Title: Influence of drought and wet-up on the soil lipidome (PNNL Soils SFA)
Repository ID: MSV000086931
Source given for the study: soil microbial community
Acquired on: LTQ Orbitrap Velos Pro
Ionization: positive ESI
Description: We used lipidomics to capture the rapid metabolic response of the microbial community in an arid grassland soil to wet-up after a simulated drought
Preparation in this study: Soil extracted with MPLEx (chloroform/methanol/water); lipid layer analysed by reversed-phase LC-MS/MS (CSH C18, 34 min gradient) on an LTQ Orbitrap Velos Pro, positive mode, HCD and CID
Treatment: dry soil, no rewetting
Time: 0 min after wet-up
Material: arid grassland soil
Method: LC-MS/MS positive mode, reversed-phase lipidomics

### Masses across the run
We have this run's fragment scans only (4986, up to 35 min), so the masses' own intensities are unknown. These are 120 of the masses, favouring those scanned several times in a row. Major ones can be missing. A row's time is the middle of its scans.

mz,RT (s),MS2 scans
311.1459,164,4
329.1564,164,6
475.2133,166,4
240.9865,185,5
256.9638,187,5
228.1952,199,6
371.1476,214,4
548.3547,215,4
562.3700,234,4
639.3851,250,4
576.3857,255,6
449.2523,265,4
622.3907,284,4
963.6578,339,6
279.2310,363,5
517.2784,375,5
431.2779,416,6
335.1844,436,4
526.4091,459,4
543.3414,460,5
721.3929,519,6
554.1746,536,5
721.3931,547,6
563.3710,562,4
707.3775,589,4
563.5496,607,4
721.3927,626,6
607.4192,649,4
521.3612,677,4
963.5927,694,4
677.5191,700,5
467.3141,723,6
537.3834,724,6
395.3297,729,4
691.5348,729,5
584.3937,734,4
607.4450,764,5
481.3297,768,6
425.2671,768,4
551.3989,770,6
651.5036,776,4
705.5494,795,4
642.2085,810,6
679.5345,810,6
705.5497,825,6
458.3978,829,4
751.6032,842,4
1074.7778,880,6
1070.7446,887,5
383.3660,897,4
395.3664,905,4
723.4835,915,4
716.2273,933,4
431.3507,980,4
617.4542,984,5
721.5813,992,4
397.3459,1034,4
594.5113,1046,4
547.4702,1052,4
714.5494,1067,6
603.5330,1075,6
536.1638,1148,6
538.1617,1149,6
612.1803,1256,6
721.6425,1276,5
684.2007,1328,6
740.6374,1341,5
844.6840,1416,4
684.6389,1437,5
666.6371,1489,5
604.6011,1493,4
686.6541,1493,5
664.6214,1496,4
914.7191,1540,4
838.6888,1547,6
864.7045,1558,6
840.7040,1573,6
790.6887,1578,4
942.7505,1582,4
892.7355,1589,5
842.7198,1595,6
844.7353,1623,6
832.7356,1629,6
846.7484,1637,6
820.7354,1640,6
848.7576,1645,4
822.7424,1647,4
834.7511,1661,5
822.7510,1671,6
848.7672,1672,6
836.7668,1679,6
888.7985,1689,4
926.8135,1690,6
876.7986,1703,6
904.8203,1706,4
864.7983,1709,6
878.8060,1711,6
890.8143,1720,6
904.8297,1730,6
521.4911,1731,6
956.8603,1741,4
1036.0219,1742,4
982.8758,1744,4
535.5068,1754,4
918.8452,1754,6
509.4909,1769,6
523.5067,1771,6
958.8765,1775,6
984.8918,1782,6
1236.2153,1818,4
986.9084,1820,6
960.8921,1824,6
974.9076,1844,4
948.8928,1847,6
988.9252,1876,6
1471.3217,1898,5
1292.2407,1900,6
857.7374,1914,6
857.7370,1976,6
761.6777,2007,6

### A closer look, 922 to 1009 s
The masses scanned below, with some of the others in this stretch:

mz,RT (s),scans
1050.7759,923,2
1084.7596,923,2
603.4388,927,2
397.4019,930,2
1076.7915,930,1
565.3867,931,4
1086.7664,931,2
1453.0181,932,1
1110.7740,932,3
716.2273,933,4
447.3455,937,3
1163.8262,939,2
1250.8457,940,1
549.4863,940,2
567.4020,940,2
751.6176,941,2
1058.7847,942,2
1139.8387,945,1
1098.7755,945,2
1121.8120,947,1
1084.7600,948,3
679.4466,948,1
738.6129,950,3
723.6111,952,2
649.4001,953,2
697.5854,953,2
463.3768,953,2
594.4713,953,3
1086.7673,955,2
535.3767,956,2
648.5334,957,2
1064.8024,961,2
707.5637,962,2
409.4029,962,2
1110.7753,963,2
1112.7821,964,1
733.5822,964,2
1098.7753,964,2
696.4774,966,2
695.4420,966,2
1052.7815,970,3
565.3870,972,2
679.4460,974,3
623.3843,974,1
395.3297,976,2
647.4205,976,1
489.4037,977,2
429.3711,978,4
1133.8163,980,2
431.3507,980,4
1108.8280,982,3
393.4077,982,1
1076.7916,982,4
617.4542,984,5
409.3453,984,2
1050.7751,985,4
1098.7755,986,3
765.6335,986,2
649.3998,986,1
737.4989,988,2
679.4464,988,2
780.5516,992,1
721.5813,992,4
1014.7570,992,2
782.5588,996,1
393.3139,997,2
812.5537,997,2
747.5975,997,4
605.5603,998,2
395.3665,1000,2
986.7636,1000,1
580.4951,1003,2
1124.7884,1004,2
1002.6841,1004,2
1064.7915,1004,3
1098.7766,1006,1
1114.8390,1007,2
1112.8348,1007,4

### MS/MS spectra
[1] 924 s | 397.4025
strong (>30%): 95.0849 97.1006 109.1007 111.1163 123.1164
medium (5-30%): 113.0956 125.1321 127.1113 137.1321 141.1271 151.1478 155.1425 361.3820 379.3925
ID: Ion C26H53O2+, likely [M+H]+ of C26H52O2; structure open. Likely class: Fatty Acyls.
Peak formulas, by exact mass:
95.0849 C7H11+
97.1006 C7H13+
109.1007 C8H13+
111.1163 C8H15+
113.0956 C7H13O+
123.1164 C9H15+
125.1321 C9H17+
127.1113 C8H15O+
137.1321 C10H17+
141.1271 C9H17O+
151.1478 C11H19+
155.1425 C10H19O+
361.3820 C26H49+ (2 H2O lost)
379.3925 C26H51O+ (H2O lost)

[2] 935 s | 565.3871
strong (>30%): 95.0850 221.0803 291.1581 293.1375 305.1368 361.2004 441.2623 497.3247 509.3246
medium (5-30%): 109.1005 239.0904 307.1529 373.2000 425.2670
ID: Best ion formula, uncertain: C36H53O5+.
Peak formulas, by exact mass:
95.0850 C7H11+
109.1005 C8H13+
221.0803 C12H13O4+
239.0904 C12H15O5+
291.1581 C17H23O4+
293.1375 C16H21O5+
305.1368 C17H21O5+
307.1529 C17H23O5+
361.2004 C21H29O5+
373.2000 C22H29O5+
425.2670 C27H37O4+
441.2623 C27H37O5+
497.3247 C31H45O5+ (C5H8 lost)
509.3246 C32H45O5+ (C4H8 lost)

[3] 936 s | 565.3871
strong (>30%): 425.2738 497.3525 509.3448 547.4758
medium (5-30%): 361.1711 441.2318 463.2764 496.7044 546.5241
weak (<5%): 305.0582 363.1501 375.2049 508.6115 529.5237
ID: Best ion formula, uncertain: C36H53O5+. This scan alone may not settle the call. Some main peaks are unassigned, so the spectrum may be mixed.

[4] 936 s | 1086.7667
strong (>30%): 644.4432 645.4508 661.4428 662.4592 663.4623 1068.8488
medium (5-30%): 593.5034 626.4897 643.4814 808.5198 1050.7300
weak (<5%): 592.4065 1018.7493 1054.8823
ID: Best ion formula, uncertain: C70H104NO8+. Another ion of the same compound would help confirm this.
Peak formulas, by exact mass:
626.4897 C43H64NO2+
643.4814 C39H65NO6+•
644.4432 C45H58NO2+
645.4508 C42H61O5+
661.4428 C42H61O6+
662.4592 C38H64NO8+
1018.7493 C66H100NO7+ (C4H4O lost)
1050.7300 C70H98O7+•

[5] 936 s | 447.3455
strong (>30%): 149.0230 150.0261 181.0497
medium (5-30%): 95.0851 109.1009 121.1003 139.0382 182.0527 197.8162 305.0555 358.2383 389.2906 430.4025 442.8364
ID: Ion C28H47O4+, likely [M+H]+ of C28H46O4; structure open. Likely class: Benzene and substituted derivatives.
Peak formulas, by exact mass:
95.0851 C7H11+
109.1009 C8H13+
121.1003 C9H13+
139.0382 C7H7O3+
149.0230 C8H5O3+
181.0497 C9H9O4+
Ranked candidates for C28H46O4 [M+H]+:
9% Didecyl phthalate, CCCCCCCCCCOC(=O)c1ccccc1C(=O)OCCCCCCCCCC
5% bis(2-propylheptyl) benzene-1,2-dicarboxylate, CCCCCC(CCC)COC(=O)c1ccccc1C(=O)OCC(CCC)CCCCC
86% other

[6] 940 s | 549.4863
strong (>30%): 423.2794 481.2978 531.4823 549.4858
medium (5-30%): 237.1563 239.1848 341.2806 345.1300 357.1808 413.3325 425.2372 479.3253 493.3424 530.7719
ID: Ion formula C35H65O4+; adduct and structure open. This scan alone may not settle the call. Some main peaks are unassigned, so the spectrum may be mixed.

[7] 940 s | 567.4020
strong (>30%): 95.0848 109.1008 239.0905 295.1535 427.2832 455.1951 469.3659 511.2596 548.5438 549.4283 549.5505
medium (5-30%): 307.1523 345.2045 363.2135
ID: Tentatively Furoadhyperforin B, CCC(C)C(=O)C12C(=O)C3=C(OC(C(C)(C)O)C3)C(CC=C(C)C)(CC(CC=C(C)C)C1(C)CCC=C(C)C)C2=O or a related isomer (C36H54O5, [M+H]+). Likely class: Prenol lipids.
Peak formulas, by exact mass:
95.0848 C7H11+
109.1008 C8H13+
239.0905 C12H15O5+
295.1535 C16H23O5+
307.1523 C17H23O5+
345.2045 C21H29O4+
427.2832 C27H39O4+
469.3659 C31H49O3+ (C5H6O2 lost)

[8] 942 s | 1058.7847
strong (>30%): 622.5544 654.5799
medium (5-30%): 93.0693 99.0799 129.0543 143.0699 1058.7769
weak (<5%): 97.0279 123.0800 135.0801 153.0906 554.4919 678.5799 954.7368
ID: Small ions: 143.0699 C7H11O3+, 129.0543 C6H9O3+, 93.0693 C7H9+. No formula scored well. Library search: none.

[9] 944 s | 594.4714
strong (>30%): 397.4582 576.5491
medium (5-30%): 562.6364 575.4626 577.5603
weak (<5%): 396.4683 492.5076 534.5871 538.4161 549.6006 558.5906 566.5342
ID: Best ion formula, uncertain: C35H64NO6+. This scan alone may not settle the call.

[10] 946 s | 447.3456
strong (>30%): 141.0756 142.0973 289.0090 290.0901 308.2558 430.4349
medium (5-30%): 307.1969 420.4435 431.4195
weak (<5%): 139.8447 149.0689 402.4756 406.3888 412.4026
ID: Ion formula C28H47O4+; adduct and structure open. This scan alone may not settle the call. Some main peaks are unassigned, so the spectrum may be mixed.

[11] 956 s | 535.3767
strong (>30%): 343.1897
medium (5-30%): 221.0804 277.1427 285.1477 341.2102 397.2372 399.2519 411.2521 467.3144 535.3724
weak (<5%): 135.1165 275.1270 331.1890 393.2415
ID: Best ion formula, uncertain: C35H51O4+. Likely class: Prenol lipids.
Peak formulas, by exact mass:
135.1165 C10H15+
221.0804 C12H13O4+
275.1270 C16H19O4+
277.1427 C16H21O4+
285.1477 C18H21O3+
331.1890 C20H27O4+
341.2102 C22H29O3+
343.1897 C21H27O4+
393.2415 C26H33O3+
397.2372 C25H33O4+
399.2519 C25H35O4+
411.2521 C26H35O4+
467.3144 C30H43O4+ (C5H8 lost)
535.3724 precursor

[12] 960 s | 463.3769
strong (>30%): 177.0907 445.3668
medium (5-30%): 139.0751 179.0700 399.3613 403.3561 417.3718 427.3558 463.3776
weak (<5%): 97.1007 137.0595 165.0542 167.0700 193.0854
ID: Ion C29H51O4+, likely [M+H]+ of C29H50O4; structure open.
Peak formulas, by exact mass:
97.1007 C7H13+
137.0595 C8H9O2+
139.0751 C8H11O2+
165.0542 C9H9O3+
167.0700 C9H11O3+
177.0907 C11H13O2+
179.0700 C10H11O3+
193.0854 C11H13O3+
399.3613 C28H47O+ (CH2O2 + H2O lost)
403.3561 C27H47O2+ (C2H4O2 lost)
417.3718 C28H49O2+ (CH2O2 lost)
427.3558 C29H47O2+ (2 H2O lost)
445.3668 C29H49O3+ (H2O lost)
463.3776 precursor
Ranked candidates for C29H50O4 [M+H]+:
12% CC1=C(C)C(=O)C2(CCC(C)(O)CCCC(C)CCCC(C)CCCC(C)C)OC2(C)C1=O
11% Alpha-Tocospiro A, CC(=O)C1(O)C(C)=C(C)C(=O)C12CCC(C)(CCCC(C)CCCC(C)CCCC(C)C)O2
11% CC1=C(CCC(C)(O)CCCC(C)CCCC(C)CCCC(C)C)C(=O)C2(C)OC2(C)C1=O
5% CC(=O)C12OC(C)(CCCC(C)CCCC(C)CCCC(C)C)CCC1(O)C(=O)C(C)=C2C
3% CC1=C2CCC(C)(CCCC(C)CCCC(C)CCCC(C)C)OC23OC3(C)C(C)(O)C1=O
58% other

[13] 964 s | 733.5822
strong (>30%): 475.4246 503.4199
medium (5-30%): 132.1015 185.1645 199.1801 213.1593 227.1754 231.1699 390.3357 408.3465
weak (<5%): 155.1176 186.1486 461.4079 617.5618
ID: Candidate ion formulas, none certain: C40H82N2O7P+ 0.72. Top candidate: [M+H]+ of C40H81N2O7P. Under C40H82N2O7P+: assigned ions: 503.4199 C29H60O4P+, 475.4246 C28H60O3P+, 408.3465 C25H46NO3+, 390.3357 C25H44NO2+, 231.1699 C11H23N2O3+, 227.1754 C12H23N2O2+, 213.1593 C11H21N2O2+, 199.1801 C11H23N2O+, 185.1645 C10H21N2O+, 132.1015 C6H14NO2+. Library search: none.

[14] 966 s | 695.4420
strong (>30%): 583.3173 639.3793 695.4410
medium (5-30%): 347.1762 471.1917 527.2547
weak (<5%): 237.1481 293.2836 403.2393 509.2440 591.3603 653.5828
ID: Neutral losses: C4H8 to 639.3793. Candidate ion formulas, none certain: C42H64O6P+ 0.17. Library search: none.

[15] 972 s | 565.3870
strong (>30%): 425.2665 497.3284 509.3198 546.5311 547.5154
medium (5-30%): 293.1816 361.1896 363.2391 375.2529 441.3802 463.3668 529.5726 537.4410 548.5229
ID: Best ion formula, uncertain: C36H53O5+. This scan alone may not settle the call.

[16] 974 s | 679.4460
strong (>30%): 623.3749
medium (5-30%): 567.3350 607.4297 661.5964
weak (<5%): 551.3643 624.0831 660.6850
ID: Best ion formula, uncertain: C42H64O5P+. This scan alone may not settle the call. Some main peaks are unassigned, so the spectrum may be mixed.

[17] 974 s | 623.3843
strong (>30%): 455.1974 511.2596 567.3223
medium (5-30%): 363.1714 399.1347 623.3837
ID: Neutral losses: C4H8 to 567.3223. Candidate ion formulas, none certain: C38H56O5P+ 0.33. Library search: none.

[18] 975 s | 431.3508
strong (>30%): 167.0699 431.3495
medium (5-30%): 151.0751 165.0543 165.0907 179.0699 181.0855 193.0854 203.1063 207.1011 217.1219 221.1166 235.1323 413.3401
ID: Ion formula C28H47O3+; adduct and structure open.
Peak formulas, by exact mass:
151.0751 C9H11O2+
165.0543 C9H9O3+
165.0907 C10H13O2+
167.0699 C9H11O3+
179.0699 C10H11O3+
181.0855 C10H13O3+
193.0854 C11H13O3+
203.1063 C13H15O2+
207.1011 C12H15O3+
217.1219 C14H17O2+
221.1166 C13H17O3+
235.1323 C14H19O3+
413.3401 C28H45O2+ (H2O lost)
431.3495 precursor

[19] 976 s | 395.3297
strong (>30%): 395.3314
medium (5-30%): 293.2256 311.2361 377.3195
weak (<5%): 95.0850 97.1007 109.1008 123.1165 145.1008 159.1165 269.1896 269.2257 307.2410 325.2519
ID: Ion formula C28H43O+; adduct and structure open. Likely class: Steroids and steroid derivatives.
Peak formulas, by exact mass:
95.0850 C7H11+
97.1007 C7H13+
109.1008 C8H13+
123.1165 C9H15+
145.1008 C11H13+
159.1165 C12H15+
269.1896 C19H25O+
269.2257 C20H29+
293.2256 C22H29+
307.2410 C23H31+ (C5H12O lost)
311.2361 C22H31O+ (C6H12 lost)
325.2519 C23H33O+ (C5H10 lost)
377.3195 C28H41+ (H2O lost)
395.3314 precursor

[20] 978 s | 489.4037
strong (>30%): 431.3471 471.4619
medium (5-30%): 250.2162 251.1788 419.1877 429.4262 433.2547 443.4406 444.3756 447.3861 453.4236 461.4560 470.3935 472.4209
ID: Best ion formula, uncertain: C30H53N2O3+. This scan alone may not settle the call. Some main peaks are unassigned, so the spectrum may be mixed.

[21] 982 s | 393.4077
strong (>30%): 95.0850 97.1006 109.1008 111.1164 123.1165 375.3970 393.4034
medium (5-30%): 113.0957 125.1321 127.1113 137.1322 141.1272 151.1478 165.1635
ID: Ion C27H53O+, likely [M+H]+ of C27H52O; structure open.
Peak formulas, by exact mass:
95.0850 C7H11+
97.1006 C7H13+
109.1008 C8H13+
111.1164 C8H15+
113.0957 C7H13O+
123.1165 C9H15+
125.1321 C9H17+
127.1113 C8H15O+
137.1322 C10H17+
141.1272 C9H17O+
151.1478 C11H19+
165.1635 C12H21+
375.3970 C27H51+ (H2O lost)
393.4034 precursor
Ranked candidates for C27H52O [M+H]+:
9% heptacos-18-en-2-one, CCCCCCCCC=CCCCCCCCCCCCCCCCC(C)=O
4% CCCCCCCCC=CCCCCCCCCCCCC(=O)CCCCC (in silico)
3% heptacos-18-en-10-one, CCCCCCCCC=CCCCCCCCC(=O)CCCCCCCCC
3% CCCCCCCCC=CCCCCCCCCCCCCCC(=O)CCC (in silico)
81% other

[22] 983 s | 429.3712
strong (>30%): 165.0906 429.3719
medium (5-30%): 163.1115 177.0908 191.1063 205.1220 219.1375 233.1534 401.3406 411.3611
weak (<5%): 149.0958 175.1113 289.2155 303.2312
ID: Ion formula C29H49O2+; adduct and structure open. Likely class: Prenol lipids.
Peak formulas, by exact mass:
149.0958 C10H13O+
163.1115 C11H15O+
165.0906 C10H13O2+
175.1113 C12H15O+
177.0908 C11H13O2+
191.1063 C12H15O2+
205.1220 C13H17O2+
219.1375 C14H19O2+
233.1534 C15H21O2+
289.2155 C19H29O2+
303.2312 C20H31O2+
401.3406 C27H45O2+ (C2H4 lost)
411.3611 C29H47O+ (H2O lost)
429.3719 precursor

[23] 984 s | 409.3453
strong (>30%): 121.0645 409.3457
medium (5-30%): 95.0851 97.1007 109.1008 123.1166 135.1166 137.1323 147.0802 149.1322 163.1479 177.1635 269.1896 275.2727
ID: Ion formula C29H45O+; adduct and structure open. Likely class: Steroids and steroid derivatives.
Peak formulas, by exact mass:
95.0851 C7H11+
97.1007 C7H13+
109.1008 C8H13+
121.0645 C8H9O+
123.1166 C9H15+
135.1166 C10H15+
137.1323 C10H17+
147.0802 C10H11O+
149.1322 C11H17+
163.1479 C12H19+
177.1635 C13H21+
269.1896 C19H25O+
275.2727 C20H35+
409.3457 precursor

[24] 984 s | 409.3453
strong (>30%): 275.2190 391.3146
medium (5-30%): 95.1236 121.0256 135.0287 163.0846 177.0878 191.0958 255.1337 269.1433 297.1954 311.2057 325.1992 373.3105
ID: Ion formula C29H45O+; adduct and structure open. This scan alone may not settle the call. Some main peaks are unassigned, so the spectrum may be mixed.

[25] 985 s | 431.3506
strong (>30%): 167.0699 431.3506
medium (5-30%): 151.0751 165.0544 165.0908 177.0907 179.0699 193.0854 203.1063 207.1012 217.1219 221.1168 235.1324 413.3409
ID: Ion formula C28H47O3+; adduct and structure open.
Peak formulas, by exact mass:
151.0751 C9H11O2+
165.0544 C9H9O3+
165.0908 C10H13O2+
167.0699 C9H11O3+
177.0907 C11H13O2+
179.0699 C10H11O3+
193.0854 C11H13O3+
203.1063 C13H15O2+
207.1012 C12H15O3+
217.1219 C14H17O2+
221.1168 C13H17O3+
235.1324 C14H19O3+
413.3409 C28H45O2+ (H2O lost)
431.3506 precursor

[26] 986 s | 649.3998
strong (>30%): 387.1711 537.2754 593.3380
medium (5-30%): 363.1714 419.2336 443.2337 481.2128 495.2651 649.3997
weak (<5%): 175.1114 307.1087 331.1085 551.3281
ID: Neutral losses: C4H8 to 593.3380. Candidate ion formulas, none certain: C40H58O5P+ 0.40. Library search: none.

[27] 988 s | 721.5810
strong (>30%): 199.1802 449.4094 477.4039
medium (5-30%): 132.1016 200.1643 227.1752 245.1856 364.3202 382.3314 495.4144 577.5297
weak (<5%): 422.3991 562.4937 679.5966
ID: Small ions: 132.1016 C6H14NO2+. Candidate ion formulas, none certain: C39H82N2O7P+ 0.16; C41H77N4O6+ 0.08. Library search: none.

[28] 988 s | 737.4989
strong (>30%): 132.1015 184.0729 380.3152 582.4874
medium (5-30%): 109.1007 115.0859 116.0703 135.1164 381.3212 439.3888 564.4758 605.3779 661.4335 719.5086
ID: Small ions: 135.1164 C10H15+, 132.1015 C6H14NO2+, 116.0703 C5H10NO2+, 115.0859 C5H11N2O+, 109.1007 C8H13+. No formula scored well. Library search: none.

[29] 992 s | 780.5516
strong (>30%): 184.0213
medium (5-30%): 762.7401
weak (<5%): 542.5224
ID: Best ion formula, uncertain: C44H79NO8P+.

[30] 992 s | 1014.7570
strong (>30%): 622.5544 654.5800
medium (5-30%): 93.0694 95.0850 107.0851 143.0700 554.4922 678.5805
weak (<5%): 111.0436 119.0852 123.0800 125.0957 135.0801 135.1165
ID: Small ions: 143.0700 C7H11O3+, 107.0851 C8H11+, 95.0850 C7H11+, 93.0694 C7H9+. No formula scored well. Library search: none.

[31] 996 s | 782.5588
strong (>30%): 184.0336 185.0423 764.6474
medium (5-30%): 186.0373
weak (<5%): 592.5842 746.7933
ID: Best ion formula, uncertain: C44H79NO8P+. What was isolated is the M+2 isotope of that ion.

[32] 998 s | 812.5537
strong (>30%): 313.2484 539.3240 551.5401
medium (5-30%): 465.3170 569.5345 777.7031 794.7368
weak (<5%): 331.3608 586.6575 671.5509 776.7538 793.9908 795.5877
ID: Ion formula C41H82NO12S+; adduct and structure open. Likely class: Glycerolipids. This scan alone may not settle the call.
Peak formulas, by exact mass:
539.3240 C26H51O9S+

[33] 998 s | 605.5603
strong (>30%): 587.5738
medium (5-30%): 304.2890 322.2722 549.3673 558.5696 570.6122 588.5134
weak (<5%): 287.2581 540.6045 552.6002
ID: Reads as inorganic or metal-containing ion.

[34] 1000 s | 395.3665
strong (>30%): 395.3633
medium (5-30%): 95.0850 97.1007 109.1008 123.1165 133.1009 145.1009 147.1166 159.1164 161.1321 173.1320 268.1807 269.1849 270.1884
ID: Small ions: 173.1320 C13H17+, 161.1321 C12H17+, 159.1164 C12H15+, 147.1166 C11H15+, 145.1009 C11H13+, 133.1009 C10H13+, 123.1165 C9H15+, 109.1008 C8H13+, 97.1007 C7H13+, 95.0850 C7H11+. No formula scored well. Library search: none.

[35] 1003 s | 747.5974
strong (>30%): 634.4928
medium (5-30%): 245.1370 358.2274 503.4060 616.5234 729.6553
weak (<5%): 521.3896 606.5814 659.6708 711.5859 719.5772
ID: Candidate ion formulas, none certain: C41H84N2O7P+ 0.51. Top candidate: [M+H]+ of C41H83N2O7P. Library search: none.

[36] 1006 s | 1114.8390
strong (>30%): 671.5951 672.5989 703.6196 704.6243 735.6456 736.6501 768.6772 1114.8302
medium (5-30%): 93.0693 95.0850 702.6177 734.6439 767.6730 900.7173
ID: Small ions: 95.0850 C7H11+, 93.0693 C7H9+. No formula scored well. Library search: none.

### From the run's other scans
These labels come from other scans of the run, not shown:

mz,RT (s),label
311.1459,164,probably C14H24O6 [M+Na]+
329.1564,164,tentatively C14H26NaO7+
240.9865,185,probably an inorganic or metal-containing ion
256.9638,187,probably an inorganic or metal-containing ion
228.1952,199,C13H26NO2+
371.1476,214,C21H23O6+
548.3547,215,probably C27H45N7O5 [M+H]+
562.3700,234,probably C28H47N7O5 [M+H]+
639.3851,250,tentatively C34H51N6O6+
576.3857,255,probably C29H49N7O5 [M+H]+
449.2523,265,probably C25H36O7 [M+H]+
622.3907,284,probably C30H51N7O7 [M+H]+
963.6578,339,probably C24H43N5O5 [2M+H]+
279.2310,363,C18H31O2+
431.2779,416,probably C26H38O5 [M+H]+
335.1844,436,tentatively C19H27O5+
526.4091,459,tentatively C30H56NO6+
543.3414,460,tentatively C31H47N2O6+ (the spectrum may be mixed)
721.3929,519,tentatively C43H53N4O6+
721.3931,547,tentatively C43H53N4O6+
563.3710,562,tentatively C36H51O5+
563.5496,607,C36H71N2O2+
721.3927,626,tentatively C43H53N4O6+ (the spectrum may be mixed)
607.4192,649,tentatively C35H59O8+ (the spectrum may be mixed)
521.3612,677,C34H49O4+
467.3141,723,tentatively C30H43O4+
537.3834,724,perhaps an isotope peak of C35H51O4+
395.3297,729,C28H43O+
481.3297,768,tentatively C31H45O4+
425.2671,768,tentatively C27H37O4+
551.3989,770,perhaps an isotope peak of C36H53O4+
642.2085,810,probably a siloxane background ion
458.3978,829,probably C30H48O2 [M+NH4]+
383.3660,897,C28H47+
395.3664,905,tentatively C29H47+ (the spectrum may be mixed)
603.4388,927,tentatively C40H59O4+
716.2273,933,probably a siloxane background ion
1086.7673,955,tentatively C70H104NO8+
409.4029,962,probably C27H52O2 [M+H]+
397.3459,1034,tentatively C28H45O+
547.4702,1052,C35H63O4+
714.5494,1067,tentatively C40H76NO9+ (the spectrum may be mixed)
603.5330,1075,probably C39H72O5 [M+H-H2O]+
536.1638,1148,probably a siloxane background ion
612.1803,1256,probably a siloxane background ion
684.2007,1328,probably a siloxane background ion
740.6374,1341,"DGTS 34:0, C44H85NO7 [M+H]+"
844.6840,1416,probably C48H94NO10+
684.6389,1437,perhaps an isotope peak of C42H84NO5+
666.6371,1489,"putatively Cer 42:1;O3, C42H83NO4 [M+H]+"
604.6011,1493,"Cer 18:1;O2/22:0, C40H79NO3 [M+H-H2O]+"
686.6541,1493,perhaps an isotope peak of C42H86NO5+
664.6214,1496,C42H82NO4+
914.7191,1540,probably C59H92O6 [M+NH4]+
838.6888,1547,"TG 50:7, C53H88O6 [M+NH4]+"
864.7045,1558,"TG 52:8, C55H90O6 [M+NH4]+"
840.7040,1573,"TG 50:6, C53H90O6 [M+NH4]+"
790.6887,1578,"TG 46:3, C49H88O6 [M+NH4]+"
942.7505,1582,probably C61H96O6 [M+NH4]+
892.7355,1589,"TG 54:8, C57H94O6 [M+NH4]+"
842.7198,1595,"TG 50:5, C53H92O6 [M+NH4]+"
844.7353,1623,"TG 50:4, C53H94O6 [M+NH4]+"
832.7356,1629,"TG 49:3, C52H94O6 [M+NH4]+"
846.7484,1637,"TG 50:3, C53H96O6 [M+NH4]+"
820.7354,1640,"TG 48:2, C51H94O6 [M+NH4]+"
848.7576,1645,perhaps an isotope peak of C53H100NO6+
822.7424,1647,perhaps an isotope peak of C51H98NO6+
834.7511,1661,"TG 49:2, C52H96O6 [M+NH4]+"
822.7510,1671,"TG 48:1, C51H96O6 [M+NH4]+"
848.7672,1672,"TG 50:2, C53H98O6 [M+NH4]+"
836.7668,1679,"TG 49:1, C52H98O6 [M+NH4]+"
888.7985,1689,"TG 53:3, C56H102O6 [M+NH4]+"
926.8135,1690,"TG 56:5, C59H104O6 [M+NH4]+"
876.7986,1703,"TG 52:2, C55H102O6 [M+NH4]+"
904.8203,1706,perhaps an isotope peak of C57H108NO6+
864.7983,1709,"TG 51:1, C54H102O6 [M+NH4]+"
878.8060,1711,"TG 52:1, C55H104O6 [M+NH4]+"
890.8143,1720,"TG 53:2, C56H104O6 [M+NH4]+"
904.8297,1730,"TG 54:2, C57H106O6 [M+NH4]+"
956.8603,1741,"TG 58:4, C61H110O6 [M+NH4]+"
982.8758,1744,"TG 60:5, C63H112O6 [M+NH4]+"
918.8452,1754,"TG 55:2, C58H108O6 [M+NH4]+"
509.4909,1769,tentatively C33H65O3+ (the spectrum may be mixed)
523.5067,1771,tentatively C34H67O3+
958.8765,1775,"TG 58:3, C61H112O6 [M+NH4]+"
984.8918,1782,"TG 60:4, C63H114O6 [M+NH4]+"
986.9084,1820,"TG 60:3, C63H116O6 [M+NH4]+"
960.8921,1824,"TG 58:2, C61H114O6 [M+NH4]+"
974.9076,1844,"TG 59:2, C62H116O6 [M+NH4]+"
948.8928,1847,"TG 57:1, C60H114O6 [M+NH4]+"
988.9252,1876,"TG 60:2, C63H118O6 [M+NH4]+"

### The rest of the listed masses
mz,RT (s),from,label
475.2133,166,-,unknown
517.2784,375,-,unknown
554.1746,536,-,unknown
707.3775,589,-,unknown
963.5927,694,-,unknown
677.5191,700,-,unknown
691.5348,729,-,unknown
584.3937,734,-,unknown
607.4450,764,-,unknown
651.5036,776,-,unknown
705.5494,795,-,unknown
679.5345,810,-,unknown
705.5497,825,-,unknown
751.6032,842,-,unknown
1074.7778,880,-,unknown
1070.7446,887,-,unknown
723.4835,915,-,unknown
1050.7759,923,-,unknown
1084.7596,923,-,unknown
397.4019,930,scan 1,probably C26H52O2 [M+H]+
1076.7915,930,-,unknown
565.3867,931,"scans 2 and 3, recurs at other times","tentatively C36H53O5+ (perhaps background, or a peak's tail)"
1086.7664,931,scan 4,tentatively C70H104NO8+
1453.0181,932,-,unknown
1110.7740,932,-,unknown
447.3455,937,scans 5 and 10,probably C28H46O4 [M+H]+
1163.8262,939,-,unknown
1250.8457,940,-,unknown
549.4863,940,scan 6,probably C35H65O4+ (the spectrum may be mixed)
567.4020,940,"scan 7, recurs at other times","tentatively Furoadhyperforin B or an isomer, C36H54O5 [M+H]+ (perhaps background, or a peak's tail)"
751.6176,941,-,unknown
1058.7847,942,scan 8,unknown
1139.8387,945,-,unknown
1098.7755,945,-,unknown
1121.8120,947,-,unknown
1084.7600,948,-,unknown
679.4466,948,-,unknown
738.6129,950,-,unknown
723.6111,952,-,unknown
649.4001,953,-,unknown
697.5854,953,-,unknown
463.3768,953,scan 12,probably C29H50O4 [M+H]+
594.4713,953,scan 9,tentatively C35H64NO6+
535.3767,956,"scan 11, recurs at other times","tentatively C35H51O4+ (perhaps background, or a peak's tail)"
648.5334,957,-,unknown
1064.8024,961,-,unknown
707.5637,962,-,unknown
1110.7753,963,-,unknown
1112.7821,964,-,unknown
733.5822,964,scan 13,unknown
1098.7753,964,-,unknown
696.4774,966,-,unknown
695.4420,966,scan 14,unknown
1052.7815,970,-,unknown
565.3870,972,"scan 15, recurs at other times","tentatively C36H53O5+ (perhaps background, or a peak's tail)"
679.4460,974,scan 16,tentatively C42H64O5P+ (the spectrum may be mixed)
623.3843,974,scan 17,unknown
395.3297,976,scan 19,C28H43O+
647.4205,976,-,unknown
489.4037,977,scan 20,tentatively C30H53N2O3+ (the spectrum may be mixed)
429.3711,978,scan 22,C29H49O2+
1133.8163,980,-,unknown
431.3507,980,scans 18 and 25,C28H47O3+
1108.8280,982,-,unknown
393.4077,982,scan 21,probably C27H52O [M+H]+
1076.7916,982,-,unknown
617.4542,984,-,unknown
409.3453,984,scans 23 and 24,C29H45O+
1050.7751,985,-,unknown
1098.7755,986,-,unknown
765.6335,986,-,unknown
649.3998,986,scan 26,unknown
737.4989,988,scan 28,unknown
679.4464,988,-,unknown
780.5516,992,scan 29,tentatively C44H79NO8P+
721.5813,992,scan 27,unknown
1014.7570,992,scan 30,unknown
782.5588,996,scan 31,perhaps an isotope peak of C44H79NO8P+
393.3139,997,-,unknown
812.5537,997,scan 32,probably C41H82NO12S+
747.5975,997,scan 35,unknown
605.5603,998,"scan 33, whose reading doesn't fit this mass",unknown
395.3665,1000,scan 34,unknown
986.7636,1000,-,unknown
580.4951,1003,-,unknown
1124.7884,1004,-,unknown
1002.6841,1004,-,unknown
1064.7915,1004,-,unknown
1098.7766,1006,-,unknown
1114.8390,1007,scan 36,unknown
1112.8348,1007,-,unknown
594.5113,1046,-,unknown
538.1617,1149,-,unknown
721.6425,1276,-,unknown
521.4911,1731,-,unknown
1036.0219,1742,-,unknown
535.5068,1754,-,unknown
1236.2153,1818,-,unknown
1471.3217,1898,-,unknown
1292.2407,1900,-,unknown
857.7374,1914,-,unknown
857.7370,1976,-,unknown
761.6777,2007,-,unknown